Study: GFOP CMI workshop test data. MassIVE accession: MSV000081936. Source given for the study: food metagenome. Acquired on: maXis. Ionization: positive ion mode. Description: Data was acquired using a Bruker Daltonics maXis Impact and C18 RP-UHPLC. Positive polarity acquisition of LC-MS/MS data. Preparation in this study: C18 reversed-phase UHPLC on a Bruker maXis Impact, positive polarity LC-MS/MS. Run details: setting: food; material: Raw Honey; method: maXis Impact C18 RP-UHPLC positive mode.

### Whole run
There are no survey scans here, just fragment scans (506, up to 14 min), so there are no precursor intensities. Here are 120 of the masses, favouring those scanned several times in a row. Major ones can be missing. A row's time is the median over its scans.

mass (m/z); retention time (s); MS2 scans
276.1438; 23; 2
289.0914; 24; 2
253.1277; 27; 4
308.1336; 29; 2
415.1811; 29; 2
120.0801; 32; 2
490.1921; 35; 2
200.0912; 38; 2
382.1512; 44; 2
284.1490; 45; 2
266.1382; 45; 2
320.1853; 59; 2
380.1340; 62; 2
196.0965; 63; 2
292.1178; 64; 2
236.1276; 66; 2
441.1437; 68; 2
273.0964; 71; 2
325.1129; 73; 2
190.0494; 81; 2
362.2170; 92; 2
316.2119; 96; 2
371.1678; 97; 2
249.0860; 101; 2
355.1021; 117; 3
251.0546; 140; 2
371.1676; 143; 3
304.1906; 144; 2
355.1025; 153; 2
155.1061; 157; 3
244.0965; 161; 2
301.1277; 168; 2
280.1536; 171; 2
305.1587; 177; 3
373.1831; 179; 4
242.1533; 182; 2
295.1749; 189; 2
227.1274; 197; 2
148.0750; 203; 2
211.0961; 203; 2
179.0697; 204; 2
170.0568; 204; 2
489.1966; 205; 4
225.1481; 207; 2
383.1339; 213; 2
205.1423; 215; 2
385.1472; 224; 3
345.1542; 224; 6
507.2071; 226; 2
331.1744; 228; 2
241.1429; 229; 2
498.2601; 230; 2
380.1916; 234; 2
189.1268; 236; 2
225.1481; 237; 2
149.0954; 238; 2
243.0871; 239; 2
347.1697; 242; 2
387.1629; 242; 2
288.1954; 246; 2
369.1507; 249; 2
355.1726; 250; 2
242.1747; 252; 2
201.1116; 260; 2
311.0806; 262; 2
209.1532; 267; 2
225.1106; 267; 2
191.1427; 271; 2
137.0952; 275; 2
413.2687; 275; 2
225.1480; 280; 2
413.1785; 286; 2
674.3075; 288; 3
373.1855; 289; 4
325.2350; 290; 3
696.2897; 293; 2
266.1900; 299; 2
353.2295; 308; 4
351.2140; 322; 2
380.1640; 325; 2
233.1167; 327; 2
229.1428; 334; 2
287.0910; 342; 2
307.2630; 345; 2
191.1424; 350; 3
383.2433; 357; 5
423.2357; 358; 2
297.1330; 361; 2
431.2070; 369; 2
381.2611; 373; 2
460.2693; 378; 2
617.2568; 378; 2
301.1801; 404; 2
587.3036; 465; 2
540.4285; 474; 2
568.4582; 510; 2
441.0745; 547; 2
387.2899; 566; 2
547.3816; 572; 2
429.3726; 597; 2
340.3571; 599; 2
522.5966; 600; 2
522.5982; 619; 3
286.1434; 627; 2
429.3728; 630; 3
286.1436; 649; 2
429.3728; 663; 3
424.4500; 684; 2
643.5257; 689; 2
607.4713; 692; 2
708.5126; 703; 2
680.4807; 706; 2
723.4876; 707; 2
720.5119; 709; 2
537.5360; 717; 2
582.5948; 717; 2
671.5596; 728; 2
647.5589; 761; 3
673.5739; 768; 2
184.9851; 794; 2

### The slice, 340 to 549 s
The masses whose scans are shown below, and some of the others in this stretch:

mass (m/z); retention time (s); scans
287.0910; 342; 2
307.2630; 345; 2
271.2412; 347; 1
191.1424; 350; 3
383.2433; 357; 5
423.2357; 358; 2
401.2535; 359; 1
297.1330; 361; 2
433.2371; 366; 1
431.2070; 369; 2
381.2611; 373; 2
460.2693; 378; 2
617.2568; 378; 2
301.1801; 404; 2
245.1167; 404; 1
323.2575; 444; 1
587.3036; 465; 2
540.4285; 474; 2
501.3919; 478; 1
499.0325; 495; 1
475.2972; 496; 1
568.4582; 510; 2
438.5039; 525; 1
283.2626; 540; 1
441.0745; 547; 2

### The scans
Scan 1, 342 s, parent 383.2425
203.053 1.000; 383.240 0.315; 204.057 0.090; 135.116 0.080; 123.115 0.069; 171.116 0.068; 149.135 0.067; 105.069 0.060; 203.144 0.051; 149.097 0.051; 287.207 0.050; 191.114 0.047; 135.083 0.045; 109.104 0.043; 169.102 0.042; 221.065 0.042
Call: By mass alone: 171.116 C13H15+, 135.116 C10H15+, 105.069 C8H9+. No formula scored well. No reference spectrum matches.

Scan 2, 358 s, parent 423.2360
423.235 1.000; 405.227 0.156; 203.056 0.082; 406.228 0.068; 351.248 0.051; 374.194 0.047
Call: Tentative composition C21H36NaO7+. A better scan would help confirm this.

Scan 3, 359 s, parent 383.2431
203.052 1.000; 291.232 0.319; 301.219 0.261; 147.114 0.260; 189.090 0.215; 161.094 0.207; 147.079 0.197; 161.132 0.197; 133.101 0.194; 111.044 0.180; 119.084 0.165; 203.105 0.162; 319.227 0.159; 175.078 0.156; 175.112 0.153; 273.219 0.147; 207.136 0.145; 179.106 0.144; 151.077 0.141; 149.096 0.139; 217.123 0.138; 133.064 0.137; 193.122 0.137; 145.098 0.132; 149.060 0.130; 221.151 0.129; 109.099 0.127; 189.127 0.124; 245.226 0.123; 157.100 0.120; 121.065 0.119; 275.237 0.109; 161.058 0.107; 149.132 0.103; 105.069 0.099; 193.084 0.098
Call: Mass differences fit CH2O2 + H2O to 319.227. By mass alone: 161.132 C12H17+, 157.100 C12H13+, 149.096 C10H13O+, 133.101 C10H13+, 111.044 C6H7O2+. No formula scored well. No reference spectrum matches.

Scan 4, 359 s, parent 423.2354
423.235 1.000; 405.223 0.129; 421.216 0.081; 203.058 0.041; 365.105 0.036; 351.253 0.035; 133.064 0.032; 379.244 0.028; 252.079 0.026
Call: Mass differences fit H2O to 405.223, CO2 to 379.244. Fragment formulas: 405.223 C21H34NaO6+, 133.064 C9H9O+. Tentative composition C21H36NaO7+.

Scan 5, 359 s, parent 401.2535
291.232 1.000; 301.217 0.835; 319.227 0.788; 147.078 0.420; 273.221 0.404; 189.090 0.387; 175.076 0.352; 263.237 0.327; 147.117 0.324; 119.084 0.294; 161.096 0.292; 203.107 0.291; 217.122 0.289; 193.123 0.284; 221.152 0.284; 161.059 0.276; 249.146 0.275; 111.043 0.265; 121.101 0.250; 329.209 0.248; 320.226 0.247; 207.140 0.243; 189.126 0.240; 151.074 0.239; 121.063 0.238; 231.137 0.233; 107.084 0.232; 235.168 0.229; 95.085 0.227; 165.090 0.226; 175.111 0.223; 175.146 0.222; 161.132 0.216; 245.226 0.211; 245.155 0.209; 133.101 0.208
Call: Assigned ions: 319.227 C20H31O3+, 301.217 C20H29O2+, 291.232 C19H31O2+. Tentative composition C21H37O7+.

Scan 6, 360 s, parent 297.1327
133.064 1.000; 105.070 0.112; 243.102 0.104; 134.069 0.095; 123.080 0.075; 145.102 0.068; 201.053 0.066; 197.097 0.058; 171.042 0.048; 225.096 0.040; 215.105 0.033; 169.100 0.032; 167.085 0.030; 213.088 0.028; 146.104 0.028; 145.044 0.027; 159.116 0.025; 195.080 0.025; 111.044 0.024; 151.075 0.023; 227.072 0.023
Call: Fragments: 243.102 C15H15O3+, 201.053 C12H9O3+, 133.064 C9H9O+, 123.080 C8H11O+, 105.070 C8H9+. Ion C15H21O6+, likely [M+H]+ of C15H20O6; structure open.

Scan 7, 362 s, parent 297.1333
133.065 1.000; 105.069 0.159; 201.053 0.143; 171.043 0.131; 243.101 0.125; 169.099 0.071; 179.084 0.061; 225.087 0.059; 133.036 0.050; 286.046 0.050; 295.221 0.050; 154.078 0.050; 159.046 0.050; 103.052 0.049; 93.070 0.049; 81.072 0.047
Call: Mass differences fit 3 H2O to 243.101. Fragment formulas: 201.053 C12H9O3+, 133.065 C9H9O+, 105.069 C8H9+. Tentative composition C15H21O6+.

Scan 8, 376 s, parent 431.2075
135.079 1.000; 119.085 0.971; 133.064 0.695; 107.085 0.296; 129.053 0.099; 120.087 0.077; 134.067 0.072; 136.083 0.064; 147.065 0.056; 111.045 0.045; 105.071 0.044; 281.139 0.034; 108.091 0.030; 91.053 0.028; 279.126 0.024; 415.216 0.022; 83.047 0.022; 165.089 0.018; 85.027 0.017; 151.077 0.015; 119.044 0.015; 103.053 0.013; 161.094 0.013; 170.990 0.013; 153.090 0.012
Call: Fragment formulas: 135.079 C9H11O+, 119.085 C9H11+. Tentative composition C24H31O7+.

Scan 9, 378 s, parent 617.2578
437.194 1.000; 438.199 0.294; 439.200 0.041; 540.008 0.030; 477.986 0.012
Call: Mass differences fit C6H12O6 to 437.194. Ion C30H42NaO12+, likely [M+Na]+ of C30H42O12; structure open.

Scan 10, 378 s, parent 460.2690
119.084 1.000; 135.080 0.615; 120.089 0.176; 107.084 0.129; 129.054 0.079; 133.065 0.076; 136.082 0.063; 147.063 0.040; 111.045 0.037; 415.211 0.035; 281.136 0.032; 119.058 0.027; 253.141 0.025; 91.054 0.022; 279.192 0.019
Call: By mass alone: 119.084 C9H11+, 107.084 C8H11+. No formula scored well. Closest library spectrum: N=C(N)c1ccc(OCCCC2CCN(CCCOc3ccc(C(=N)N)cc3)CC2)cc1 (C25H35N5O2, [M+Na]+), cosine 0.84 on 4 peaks; too weak to name it.

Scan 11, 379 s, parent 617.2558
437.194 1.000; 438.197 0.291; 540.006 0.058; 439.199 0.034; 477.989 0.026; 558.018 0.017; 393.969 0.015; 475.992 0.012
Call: Ion C30H42NaO12+, likely [M+Na]+ of C30H42O12; structure open.

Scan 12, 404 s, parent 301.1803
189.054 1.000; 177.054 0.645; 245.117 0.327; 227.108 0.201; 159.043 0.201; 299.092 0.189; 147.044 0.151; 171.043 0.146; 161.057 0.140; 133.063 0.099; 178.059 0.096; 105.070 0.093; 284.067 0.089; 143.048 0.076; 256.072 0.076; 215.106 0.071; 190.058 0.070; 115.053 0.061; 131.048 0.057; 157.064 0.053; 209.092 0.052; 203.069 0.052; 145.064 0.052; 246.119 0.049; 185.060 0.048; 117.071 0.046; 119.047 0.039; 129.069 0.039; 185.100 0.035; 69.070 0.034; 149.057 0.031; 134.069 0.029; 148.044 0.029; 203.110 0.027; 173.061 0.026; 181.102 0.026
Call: Assigned ions: 245.117 C15H17O3+, 189.054 C11H9O3+, 177.054 C10H9O3+. Ion C19H25O3+, likely [M+H]+ of C19H24O3; structure open.
Ranked candidates for C19H24O3 [M+H]+:
- CC(C)=CCc1cc(C=CC(=O)O)cc(CC=C(C)C)c1O, p=0.43
- CC(C)=CCc1cc(C=C(O)C(=O)O)cc(CC=C(C)C)c1, p=0.06
- something else, p=0.51

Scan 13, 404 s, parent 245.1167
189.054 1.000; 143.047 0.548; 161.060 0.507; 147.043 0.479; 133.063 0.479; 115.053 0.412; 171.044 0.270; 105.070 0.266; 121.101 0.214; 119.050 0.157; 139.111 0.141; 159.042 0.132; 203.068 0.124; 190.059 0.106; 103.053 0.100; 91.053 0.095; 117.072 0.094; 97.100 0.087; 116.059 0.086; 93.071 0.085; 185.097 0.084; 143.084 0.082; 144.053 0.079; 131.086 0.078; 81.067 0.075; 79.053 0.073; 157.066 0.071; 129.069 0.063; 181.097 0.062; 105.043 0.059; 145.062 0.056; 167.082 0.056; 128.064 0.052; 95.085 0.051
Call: Mass differences fit C4H8 to 189.054. Ion C15H17O3+, likely [M+H]+ of C15H16O3; structure open.

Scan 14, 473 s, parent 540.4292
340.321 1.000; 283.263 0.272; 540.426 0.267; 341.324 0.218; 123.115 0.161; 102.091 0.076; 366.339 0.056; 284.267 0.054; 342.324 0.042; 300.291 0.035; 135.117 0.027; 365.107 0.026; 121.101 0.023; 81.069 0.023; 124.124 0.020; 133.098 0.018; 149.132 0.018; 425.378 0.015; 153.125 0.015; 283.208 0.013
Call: Ion C31H58NO6+, likely [M+H]+ of C31H57NO6; structure open.
Ranked candidates for C31H57NO6 [M+H]+:
- CCCCCCCCCCCCCCCC(=O)OCCN1C(C)(C)CC(OC(=O)CCC(=O)O)CC1(C)C (in silico), p=0.23
- something else, p=0.77

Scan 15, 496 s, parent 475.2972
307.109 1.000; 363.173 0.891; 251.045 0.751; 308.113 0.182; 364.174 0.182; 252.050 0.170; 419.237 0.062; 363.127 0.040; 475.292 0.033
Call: Fragments: 307.109 C16H20O4P+, 251.045 C12H12O4P+. Ion C28H44O4P+, likely [M+H]+ of C28H43O4P; structure open.

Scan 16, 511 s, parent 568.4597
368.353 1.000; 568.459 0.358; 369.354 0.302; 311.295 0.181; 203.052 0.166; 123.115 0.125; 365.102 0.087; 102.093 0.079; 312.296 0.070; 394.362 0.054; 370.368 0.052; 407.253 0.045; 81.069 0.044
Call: Ion C33H62NO6+, likely [M+H]+ of C33H61NO6; structure open. A better scan would help confirm this.
Ranked candidates for C33H61NO6 [M+H]+:
- CCCCCCCCCCCCCCCCCC(=O)OCCN1C(C)(C)CC(OC(=O)CCC(=O)O)CC1(C)C (in silico), p=0.15
- something else, p=0.85

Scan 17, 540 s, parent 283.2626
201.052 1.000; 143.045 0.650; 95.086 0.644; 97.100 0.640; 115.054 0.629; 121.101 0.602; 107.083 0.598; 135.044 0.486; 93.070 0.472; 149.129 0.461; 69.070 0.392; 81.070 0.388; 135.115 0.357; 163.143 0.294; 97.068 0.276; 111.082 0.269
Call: Assigned ions: 121.101 C9H13+, 97.100 C7H13+, 93.070 C7H9+. Composition C18H35O2+; not identified further.

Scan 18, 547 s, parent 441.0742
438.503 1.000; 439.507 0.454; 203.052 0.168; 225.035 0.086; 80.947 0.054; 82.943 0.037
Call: Likely inorganic or metal-containing ion.

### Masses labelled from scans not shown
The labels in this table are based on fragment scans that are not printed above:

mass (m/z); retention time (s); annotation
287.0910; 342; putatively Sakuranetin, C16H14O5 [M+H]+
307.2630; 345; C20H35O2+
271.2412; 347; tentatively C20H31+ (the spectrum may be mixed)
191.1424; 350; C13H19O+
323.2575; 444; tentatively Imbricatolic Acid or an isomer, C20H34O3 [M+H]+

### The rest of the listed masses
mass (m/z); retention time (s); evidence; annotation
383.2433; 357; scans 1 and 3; unlabelled
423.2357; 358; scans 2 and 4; tentatively C21H36NaO7+
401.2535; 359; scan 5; tentatively C21H37O7+
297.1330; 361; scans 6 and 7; probably C15H20O6 [M+H]+
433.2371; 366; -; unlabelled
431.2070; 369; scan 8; tentatively C24H31O7+
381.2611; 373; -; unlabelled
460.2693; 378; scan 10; unlabelled
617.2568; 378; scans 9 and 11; probably C30H42O12 [M+Na]+
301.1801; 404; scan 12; probably C19H24O3 [M+H]+
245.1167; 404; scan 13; probably C15H16O3 [M+H]+
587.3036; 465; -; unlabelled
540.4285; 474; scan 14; probably C31H57NO6 [M+H]+
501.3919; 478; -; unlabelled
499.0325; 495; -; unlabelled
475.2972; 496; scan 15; probably C28H43O4P [M+H]+
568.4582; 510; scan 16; probably C33H61NO6 [M+H]+
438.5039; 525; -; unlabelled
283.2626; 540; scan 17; probably C18H35O2+
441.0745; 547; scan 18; probably an inorganic or metal-containing ion